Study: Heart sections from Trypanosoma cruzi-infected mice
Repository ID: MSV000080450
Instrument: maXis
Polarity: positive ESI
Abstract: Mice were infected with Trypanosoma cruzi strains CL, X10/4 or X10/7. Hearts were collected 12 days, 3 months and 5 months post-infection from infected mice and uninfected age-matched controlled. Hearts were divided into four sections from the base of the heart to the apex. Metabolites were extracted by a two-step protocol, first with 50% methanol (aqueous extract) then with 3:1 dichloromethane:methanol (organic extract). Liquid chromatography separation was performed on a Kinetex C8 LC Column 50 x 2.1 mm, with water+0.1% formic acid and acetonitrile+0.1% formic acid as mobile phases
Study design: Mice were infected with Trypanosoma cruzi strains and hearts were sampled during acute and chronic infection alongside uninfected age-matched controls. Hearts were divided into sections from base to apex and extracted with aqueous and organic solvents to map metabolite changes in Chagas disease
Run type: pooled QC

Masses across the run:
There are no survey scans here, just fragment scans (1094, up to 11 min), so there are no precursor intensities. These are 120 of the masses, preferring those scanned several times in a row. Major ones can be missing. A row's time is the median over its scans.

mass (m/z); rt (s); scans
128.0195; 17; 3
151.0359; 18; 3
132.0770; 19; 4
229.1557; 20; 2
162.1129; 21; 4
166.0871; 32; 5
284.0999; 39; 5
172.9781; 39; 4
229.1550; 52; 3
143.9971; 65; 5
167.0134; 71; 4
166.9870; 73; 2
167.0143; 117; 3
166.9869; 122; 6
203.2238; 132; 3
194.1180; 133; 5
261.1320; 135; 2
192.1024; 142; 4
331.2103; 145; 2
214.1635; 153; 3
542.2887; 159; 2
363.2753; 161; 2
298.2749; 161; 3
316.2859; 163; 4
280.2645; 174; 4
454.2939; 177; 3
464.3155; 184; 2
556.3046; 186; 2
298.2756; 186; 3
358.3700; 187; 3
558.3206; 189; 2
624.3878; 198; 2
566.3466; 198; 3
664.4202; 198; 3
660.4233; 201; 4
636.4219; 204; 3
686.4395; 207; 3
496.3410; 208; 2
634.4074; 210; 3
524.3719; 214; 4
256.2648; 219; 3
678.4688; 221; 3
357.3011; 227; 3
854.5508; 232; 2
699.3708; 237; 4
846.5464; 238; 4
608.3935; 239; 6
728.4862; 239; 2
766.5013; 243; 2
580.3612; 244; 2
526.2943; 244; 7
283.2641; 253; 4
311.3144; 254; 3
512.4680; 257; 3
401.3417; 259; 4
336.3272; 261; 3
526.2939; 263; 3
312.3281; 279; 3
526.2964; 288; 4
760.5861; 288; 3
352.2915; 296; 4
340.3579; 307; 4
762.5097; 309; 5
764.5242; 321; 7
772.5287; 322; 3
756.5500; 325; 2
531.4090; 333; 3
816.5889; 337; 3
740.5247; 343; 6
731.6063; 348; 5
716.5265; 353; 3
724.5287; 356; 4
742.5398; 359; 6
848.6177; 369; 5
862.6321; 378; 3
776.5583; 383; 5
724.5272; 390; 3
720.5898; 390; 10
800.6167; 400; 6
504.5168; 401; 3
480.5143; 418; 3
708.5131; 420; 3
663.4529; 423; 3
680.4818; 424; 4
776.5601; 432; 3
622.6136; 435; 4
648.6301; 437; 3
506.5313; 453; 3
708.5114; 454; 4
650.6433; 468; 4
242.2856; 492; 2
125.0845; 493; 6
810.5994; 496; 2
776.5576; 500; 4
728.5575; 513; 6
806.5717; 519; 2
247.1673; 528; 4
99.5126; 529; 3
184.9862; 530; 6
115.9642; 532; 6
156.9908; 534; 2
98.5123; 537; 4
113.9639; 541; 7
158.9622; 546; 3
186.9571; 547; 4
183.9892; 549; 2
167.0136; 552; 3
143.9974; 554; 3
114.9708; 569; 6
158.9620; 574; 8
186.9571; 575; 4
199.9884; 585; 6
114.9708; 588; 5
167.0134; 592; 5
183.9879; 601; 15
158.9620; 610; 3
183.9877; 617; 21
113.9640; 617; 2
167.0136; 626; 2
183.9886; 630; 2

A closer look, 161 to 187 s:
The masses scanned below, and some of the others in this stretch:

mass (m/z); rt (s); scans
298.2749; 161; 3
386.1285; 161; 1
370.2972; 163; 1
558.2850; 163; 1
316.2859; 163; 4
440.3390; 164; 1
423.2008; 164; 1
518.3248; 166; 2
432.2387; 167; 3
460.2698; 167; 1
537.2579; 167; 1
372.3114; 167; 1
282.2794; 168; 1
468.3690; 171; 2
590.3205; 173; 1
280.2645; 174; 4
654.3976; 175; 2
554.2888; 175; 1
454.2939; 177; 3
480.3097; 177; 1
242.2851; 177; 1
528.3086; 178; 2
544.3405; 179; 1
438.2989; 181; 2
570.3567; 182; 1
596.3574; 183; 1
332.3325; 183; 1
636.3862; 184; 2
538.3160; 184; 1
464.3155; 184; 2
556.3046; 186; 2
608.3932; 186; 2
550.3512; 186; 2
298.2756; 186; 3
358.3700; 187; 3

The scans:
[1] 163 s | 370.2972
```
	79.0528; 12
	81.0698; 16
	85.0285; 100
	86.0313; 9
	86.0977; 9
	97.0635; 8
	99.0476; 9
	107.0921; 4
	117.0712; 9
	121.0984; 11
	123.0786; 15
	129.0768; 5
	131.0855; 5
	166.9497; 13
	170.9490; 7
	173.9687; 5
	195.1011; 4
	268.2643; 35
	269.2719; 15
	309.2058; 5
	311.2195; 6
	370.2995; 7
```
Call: Best ion formula, uncertain: C21H40NO4+. Confidence 0.83.
Assigned peaks: m/z 79.0528 C6H7+; m/z 81.0698 C6H9+; m/z 85.0285 C4H5O2+; m/z 86.0977 C5H12N+; m/z 97.0635 C6H9O+; m/z 117.0712 C9H9+; m/z 123.0786 C8H11O+; m/z 131.0855 C10H11+; m/z 195.1011 C11H15O3+; m/z 268.2643 C17H34NO+; m/z 311.2195 C18H31O4+ loss of C3H9N

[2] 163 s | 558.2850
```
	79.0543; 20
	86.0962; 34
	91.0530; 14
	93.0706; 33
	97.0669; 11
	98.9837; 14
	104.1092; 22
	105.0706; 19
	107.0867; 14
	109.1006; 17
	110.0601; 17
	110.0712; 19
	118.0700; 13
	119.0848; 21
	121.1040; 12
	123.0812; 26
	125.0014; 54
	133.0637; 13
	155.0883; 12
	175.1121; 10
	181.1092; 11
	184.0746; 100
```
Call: By mass alone: 107.0867 C8H11+, 93.0706 C7H9+, 86.0962 C5H12N+. No formula scored well. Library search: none.

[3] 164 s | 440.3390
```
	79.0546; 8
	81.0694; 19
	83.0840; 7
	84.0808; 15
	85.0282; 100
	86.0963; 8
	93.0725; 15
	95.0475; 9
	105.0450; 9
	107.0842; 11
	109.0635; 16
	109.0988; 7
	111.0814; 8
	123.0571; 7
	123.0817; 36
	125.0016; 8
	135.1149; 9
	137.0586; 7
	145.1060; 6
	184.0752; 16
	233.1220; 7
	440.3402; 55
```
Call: Tentatively the lipid CAR 18:2;O (C25H46NO5, [M]+). Confidence 0.58.
Assigned peaks: m/z 79.0546 C6H7+; m/z 81.0694 C6H9+; m/z 83.0840 C6H11+; m/z 84.0808 C5H10N+; m/z 85.0282 C4H5O2+; m/z 86.0963 C5H12N+; m/z 95.0475 C6H7O+; m/z 107.0842 C8H11+; m/z 109.0635 C7H9O+; m/z 111.0814 C7H11O+; m/z 123.0817 C8H11O+; m/z 137.0586 C8H9O2+; m/z 440.3402 C25H46NO5+ (precursor)

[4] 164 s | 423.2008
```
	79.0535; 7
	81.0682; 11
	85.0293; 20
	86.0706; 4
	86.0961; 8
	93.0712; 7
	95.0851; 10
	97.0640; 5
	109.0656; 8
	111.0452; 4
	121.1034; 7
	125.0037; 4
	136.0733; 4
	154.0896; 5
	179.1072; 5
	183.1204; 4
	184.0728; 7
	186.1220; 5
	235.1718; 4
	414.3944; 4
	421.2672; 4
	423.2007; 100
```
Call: By mass alone: 93.0712 C7H9+, 86.0961 C5H12N+, 85.0293 C4H5O2+. No formula scored well. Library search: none.

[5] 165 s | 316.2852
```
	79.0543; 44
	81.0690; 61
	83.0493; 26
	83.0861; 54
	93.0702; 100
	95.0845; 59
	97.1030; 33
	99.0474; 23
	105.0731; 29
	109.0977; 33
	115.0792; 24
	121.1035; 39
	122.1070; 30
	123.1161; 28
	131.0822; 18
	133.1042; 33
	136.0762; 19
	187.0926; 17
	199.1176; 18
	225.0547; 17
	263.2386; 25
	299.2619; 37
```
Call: Composition C18H38NO3+; not identified further. Some main peaks are unassigned, so the spectrum may be mixed.

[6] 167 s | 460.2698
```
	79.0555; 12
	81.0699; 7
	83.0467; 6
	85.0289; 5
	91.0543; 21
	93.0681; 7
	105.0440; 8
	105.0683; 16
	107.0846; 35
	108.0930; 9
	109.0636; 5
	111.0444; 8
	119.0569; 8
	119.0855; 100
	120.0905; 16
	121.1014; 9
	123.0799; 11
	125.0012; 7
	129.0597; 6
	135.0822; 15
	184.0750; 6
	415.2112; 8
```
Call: Composition C26H38NO6+; not identified further. A better scan would help confirm this. Confidence 0.93.
Assigned peaks: m/z 79.0555 C6H7+; m/z 81.0699 C6H9+; m/z 85.0289 C4H5O2+; m/z 91.0543 C7H7+; m/z 93.0681 C7H9+; m/z 105.0683 C8H9+; m/z 107.0846 C8H11+; m/z 109.0636 C7H9O+; m/z 111.0444 C6H7O2+; m/z 119.0855 C9H11+; m/z 121.1014 C9H13+; m/z 123.0799 C8H11O+; m/z 415.2112 C24H31O6+ loss of C2H7N

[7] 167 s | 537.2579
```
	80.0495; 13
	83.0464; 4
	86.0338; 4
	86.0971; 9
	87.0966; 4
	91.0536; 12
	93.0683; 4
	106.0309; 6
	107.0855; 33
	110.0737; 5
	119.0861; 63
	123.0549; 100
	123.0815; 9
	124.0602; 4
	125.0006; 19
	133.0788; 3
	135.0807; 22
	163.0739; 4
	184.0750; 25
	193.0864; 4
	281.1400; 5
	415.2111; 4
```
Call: By mass alone: 119.0861 C9H11+, 86.0971 C5H12N+. No formula scored well. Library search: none.

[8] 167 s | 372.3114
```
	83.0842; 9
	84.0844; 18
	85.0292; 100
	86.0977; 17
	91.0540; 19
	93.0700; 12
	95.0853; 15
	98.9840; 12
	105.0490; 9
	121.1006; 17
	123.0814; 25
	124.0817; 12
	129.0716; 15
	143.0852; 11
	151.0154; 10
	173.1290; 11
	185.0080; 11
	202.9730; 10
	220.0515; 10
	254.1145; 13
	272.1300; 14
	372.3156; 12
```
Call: Best ion formula, uncertain: C21H42NO4+. Confidence 0.53.
Assigned peaks: m/z 83.0842 C6H11+; m/z 85.0292 C4H5O2+; m/z 86.0977 C5H12N+; m/z 91.0540 C7H7+; m/z 93.0700 C7H9+; m/z 95.0853 C7H11+; m/z 121.1006 C9H13+; m/z 123.0814 C8H11O+; m/z 143.0852 C11H11+

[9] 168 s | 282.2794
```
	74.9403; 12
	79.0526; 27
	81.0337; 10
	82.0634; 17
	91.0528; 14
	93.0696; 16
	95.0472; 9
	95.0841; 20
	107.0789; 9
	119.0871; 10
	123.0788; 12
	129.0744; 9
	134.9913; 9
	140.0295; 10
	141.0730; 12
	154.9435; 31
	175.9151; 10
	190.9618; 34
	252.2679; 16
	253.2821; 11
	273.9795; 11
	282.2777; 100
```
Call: Composition C18H36NO+; not identified further. A better scan would help confirm this.

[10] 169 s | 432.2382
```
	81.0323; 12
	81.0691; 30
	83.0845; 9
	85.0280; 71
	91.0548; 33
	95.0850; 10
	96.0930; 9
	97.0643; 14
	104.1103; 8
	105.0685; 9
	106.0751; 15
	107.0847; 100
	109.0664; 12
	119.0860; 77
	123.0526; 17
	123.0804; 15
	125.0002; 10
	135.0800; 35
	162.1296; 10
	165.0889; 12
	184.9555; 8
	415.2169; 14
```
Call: Best ion formula, uncertain: C24H34NO6+. Confidence 0.80.
Assigned peaks: m/z 81.0323 C5H5O+; m/z 81.0691 C6H9+; m/z 83.0845 C6H11+; m/z 85.0280 C4H5O2+; m/z 91.0548 C7H7+; m/z 95.0850 C7H11+; m/z 97.0643 C6H9O+; m/z 105.0685 C8H9+; m/z 107.0847 C8H11+; m/z 109.0664 C7H9O+; m/z 119.0860 C9H11+; m/z 123.0804 C8H11O+; m/z 135.0800 C9H11O+

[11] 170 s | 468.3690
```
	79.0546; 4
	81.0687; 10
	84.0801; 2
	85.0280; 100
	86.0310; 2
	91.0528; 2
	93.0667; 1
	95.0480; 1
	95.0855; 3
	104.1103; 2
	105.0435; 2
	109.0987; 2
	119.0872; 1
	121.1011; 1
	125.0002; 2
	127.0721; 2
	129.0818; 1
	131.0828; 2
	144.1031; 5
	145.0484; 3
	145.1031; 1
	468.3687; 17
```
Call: Fragments are those of a acylcarnitine. Mass fits CAR 20:2;O, C27H49NO5, as [M+H]+. Only the carbons, unsaturation and extra oxygens of the chain are known.
Assigned peaks: m/z 81.0687 C6H9+; m/z 85.0280 C4H5O2+; m/z 144.1031 C7H14NO2+; m/z 468.3687 C27H50NO5+ (precursor)

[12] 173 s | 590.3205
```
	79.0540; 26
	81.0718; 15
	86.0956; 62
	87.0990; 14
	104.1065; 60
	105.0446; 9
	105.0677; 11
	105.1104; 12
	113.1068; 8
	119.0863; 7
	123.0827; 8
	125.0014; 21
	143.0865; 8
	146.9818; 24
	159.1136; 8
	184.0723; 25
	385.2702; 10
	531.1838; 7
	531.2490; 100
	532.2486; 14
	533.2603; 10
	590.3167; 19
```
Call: Tentatively the lipid LPC 22:6 (C30H50NO7P, [M+Na]+). A better scan would help confirm this. Confidence 0.66.
Assigned peaks: m/z 79.0540 C6H7+; m/z 86.0956 C5H12N+; m/z 104.1065 C5H14NO+; m/z 119.0863 C9H11+; m/z 143.0865 C11H11+; m/z 146.9818 C2H5NaO4P+; m/z 531.2490 C27H41NaO7P+ loss of C3H9N; m/z 532.2486 C26H40NNaO7P+ loss of C4H10; m/z 533.2603 C27H43NaO7P+ loss of C3H7N; m/z 590.3167 C30H50NNaO7P+ (precursor)

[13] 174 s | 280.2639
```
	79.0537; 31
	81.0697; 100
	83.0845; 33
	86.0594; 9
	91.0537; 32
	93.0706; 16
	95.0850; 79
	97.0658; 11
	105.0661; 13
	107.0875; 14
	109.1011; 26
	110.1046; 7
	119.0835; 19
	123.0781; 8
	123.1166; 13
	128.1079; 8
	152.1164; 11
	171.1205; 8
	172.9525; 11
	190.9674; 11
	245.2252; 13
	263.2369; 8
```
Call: Composition C18H34NO+; not identified further. Confidence 0.99.
Assigned peaks: m/z 79.0537 C6H7+; m/z 81.0697 C6H9+; m/z 83.0845 C6H11+; m/z 86.0594 C4H8NO+; m/z 91.0537 C7H7+; m/z 93.0706 C7H9+; m/z 95.0850 C7H11+; m/z 97.0658 C6H9O+; m/z 109.1011 C8H13+; m/z 123.1166 C9H15+; m/z 128.1079 C7H14NO+; m/z 245.2252 C18H29+ loss of H2O + NH3; m/z 263.2369 C18H31O+ loss of NH3

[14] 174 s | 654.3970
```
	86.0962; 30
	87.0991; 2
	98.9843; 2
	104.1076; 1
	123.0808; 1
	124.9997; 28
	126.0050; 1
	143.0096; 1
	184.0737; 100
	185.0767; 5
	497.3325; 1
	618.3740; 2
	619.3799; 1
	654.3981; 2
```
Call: Best ion formula, uncertain: C31H61NO11P+. This ion alone may not settle the call. Confidence 0.78.
Assigned peaks: m/z 86.0962 C5H12N+; m/z 654.3981 C31H61NO11P+ (precursor)

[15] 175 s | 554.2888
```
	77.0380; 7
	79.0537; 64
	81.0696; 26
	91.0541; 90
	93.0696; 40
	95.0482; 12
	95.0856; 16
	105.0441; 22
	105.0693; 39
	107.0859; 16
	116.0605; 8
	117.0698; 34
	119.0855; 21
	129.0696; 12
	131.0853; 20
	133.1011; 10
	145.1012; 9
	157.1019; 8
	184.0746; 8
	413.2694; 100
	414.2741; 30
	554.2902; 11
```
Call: Losses from the precursor: C2H8NO4P to 413.2694. By mass alone: 107.0859 C8H11+. Tentative formulas, best first: C35H40NO5+, score 0.12. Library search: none.

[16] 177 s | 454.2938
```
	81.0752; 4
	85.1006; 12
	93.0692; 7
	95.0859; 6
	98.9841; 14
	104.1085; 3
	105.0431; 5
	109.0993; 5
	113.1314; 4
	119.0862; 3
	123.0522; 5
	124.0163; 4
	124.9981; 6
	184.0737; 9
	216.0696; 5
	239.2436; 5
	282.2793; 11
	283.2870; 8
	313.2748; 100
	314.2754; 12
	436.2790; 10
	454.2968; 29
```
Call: Composition C21H45NO7P+; not identified further. Confidence 0.98. Class: Glycerophospholipids.
Assigned peaks: m/z 85.1006 C6H13+; m/z 93.0692 C7H9+; m/z 95.0859 C7H11+; m/z 98.9841 H4O4P+; m/z 109.0993 C8H13+; m/z 113.1314 C8H17+; m/z 282.2793 C18H36NO+; m/z 313.2748 C19H37O3+; m/z 436.2790 C21H43NO6P+ loss of H2O; m/z 454.2968 C21H45NO7P+ (precursor)

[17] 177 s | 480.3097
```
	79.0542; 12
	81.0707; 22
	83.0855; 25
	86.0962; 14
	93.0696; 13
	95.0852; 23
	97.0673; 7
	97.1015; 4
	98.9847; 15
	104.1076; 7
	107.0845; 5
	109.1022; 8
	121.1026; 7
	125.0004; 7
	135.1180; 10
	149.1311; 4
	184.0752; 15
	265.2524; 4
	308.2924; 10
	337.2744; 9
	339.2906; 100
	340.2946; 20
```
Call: Composition C23H47NO7P+; not identified further. Confidence 0.99. Class: Glycerophospholipids.
Assigned peaks: m/z 79.0542 C6H7+; m/z 81.0707 C6H9+; m/z 83.0855 C6H11+; m/z 86.0962 C5H12N+; m/z 93.0696 C7H9+; m/z 95.0852 C7H11+; m/z 97.1015 C7H13+; m/z 98.9847 H4O4P+; m/z 104.1076 C5H14NO+; m/z 107.0845 C8H11+; m/z 109.1022 C8H13+; m/z 121.1026 C9H13+; m/z 135.1180 C10H15+; m/z 149.1311 C11H17+; m/z 265.2524 C18H33O+; m/z 308.2924 C20H38NO+; m/z 337.2744 C21H37O3+; m/z 339.2906 C21H39O3+

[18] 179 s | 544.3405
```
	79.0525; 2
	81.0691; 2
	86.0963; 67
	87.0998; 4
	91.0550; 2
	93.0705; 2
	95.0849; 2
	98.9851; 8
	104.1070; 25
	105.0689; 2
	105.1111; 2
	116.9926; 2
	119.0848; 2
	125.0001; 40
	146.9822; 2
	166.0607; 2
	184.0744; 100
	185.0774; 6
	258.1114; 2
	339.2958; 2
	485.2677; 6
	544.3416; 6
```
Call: Tentatively the lipid LPC 20:4 (C28H50NO7P, [M+H]+). Confidence 0.60.
Assigned peaks: m/z 86.0963 C5H12N+; m/z 98.9851 H4O4P+; m/z 104.1070 C5H14NO+; m/z 485.2677 C25H42O7P+ loss of C3H9N; m/z 544.3416 C28H51NO7P+ (precursor)

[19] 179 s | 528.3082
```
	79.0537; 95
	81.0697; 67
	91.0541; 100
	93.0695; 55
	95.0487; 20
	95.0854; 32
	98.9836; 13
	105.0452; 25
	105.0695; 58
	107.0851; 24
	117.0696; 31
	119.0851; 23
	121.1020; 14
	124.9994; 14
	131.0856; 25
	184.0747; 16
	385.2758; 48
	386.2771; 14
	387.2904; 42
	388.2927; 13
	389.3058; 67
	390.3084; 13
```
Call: Composition C27H47NO7P+; not identified further. Confidence 0.97. Class: Glycerophospholipids.
Assigned peaks: m/z 79.0537 C6H7+; m/z 81.0697 C6H9+; m/z 91.0541 C7H7+; m/z 93.0695 C7H9+; m/z 95.0487 C6H7O+; m/z 95.0854 C7H11+; m/z 98.9836 H4O4P+; m/z 105.0695 C8H9+; m/z 107.0851 C8H11+; m/z 117.0696 C9H9+; m/z 119.0851 C9H11+; m/z 121.1020 C9H13+; m/z 131.0856 C10H11+; m/z 385.2758 C25H37O3+; m/z 387.2904 C25H39O3+; m/z 389.3058 C25H41O3+

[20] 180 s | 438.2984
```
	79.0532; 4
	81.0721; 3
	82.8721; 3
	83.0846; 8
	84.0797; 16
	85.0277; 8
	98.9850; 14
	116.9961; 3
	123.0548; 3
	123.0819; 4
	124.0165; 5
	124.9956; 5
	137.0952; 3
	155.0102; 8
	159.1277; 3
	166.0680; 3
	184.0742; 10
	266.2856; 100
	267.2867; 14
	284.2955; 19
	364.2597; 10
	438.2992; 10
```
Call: Tentative: LPE O-16:1 (C21H44NO6P, [M+H]+). The chain is known only by its carbons and double bonds. Compound class: ether lysophosphatidylethanolamine.
Assigned peaks: m/z 79.0532 C6H7+; m/z 83.0846 C6H11+; m/z 84.0797 C5H10N+; m/z 98.9850 H4O4P+; m/z 155.0102 C3H8O5P+; m/z 266.2856 C18H36N+; m/z 284.2955 C18H38NO+; m/z 364.2597 C18H39NO4P+ loss of C3H6O2; m/z 438.2992 C21H45NO6P+ (precursor)

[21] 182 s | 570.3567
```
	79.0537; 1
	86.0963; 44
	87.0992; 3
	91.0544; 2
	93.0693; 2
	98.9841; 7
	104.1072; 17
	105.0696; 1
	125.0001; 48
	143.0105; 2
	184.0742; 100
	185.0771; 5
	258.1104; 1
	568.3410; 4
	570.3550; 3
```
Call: lysophosphatidylcholine; LPC 22:5; C30H52NO7P; [M+H]+.
Assigned peaks: m/z 86.0963 C5H12N+; m/z 98.9841 H4O4P+; m/z 104.1072 C5H14NO+; m/z 570.3550 C30H53NO7P+ (precursor)

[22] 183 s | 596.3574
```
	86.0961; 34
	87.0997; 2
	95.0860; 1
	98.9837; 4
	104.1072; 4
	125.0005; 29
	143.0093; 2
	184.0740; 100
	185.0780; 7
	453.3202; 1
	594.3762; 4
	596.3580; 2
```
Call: Probably PC 20:1;O2, C28H54NO10P, as [M+H]+. Confidence 0.78.
Assigned peaks: m/z 86.0961 C5H12N+; m/z 596.3580 C28H55NO10P+ (precursor)

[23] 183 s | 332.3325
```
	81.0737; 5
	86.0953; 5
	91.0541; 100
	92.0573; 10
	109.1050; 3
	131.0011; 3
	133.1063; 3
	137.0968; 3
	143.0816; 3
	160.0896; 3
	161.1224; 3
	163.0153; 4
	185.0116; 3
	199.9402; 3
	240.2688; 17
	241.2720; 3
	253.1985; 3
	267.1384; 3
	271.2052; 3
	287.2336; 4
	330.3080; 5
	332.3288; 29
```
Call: Composition C23H42N+; not identified further. Confidence 0.97. Class: Benzene and substituted derivatives. A better scan would help confirm this.
Assigned peaks: m/z 86.0953 C5H12N+; m/z 91.0541 C7H7+; m/z 240.2688 C16H34N+ loss of C7H8; m/z 332.3288 C23H42N+ (precursor)

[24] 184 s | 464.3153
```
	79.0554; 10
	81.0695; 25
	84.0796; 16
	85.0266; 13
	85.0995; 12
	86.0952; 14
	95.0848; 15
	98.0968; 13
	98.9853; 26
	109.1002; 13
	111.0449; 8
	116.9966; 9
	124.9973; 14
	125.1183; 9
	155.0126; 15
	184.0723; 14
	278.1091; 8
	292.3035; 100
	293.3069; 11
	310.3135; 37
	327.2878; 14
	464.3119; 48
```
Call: Best ion formula, uncertain: C23H47NO6P+. A better scan would help confirm this. Confidence 0.87.
Assigned peaks: m/z 79.0554 C6H7+; m/z 81.0695 C6H9+; m/z 84.0796 C5H10N+; m/z 85.0266 C4H5O2+; m/z 85.0995 C6H13+; m/z 86.0952 C5H12N+; m/z 95.0848 C7H11+; m/z 98.0968 C6H12N+; m/z 98.9853 H4O4P+; m/z 109.1002 C8H13+; m/z 111.0449 C6H7O2+; m/z 310.3135 C20H40NO+; m/z 327.2878 C20H39O3+; m/z 464.3119 C23H47NO6P+ (precursor)

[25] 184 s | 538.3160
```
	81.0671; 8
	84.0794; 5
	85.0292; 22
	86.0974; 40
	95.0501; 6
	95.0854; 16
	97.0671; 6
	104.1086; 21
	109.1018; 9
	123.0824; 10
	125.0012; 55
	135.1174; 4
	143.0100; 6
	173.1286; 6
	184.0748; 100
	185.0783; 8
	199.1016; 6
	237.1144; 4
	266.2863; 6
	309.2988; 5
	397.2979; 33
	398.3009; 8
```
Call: Best ion formula, uncertain: C25H49NO9P+. Confidence 0.65.
Assigned peaks: m/z 84.0794 C5H10N+; m/z 85.0292 C4H5O2+; m/z 86.0974 C5H12N+; m/z 95.0501 C6H7O+; m/z 95.0854 C7H11+; m/z 104.1086 C5H14NO+; m/z 109.1018 C8H13+; m/z 135.1174 C10H15+; m/z 143.0100 C2H8O5P+; m/z 266.2863 C18H36N+; m/z 397.2979 C23H41O5+

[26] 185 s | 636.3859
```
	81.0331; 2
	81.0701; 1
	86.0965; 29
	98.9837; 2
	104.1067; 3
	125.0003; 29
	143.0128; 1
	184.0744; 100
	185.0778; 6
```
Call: Best ion formula, uncertain: C31H59NO10P+.
Assigned peaks: m/z 86.0965 C5H12N+

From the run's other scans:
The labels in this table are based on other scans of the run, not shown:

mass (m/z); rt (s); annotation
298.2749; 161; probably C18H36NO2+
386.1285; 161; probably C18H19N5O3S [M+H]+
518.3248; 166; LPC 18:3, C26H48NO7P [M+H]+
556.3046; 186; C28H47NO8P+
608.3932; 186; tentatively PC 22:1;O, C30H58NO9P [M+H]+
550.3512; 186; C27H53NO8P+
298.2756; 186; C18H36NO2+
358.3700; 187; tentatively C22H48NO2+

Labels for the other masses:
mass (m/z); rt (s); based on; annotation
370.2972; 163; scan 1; tentatively C21H40NO4+
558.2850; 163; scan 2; not assigned
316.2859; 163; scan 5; probably C18H38NO3+ (the spectrum may be mixed)
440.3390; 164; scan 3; tentatively CAR 18:2;O, C25H46NO5 [M]+
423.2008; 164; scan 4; not assigned
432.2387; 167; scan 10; tentatively C24H34NO6+
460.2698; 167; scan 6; probably C26H38NO6+
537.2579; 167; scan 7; not assigned
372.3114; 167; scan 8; tentatively C21H42NO4+
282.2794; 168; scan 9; probably C18H36NO+
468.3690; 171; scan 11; CAR 20:2;O, C27H49NO5 [M+H]+
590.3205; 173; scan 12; tentatively LPC 22:6, C30H50NO7P [M+Na]+
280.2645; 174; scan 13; C18H34NO+
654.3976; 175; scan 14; tentatively C31H61NO11P+
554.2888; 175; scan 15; not assigned
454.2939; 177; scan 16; C21H45NO7P+
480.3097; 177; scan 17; C23H47NO7P+
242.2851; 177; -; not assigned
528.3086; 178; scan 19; C27H47NO7P+
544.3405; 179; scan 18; tentatively LPC 20:4, C28H50NO7P [M+H]+
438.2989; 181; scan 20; tentatively LPE O-16:1 or an isomer, C21H44NO6P [M+H]+
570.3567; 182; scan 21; LPC 22:5, C30H52NO7P [M+H]+
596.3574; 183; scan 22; likely PC 20:1;O2, C28H54NO10P [M+H]+
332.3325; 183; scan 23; probably C23H42N+
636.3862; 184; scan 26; tentatively C31H59NO10P+
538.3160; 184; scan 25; tentatively C25H49NO9P+
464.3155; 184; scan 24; tentatively C23H47NO6P+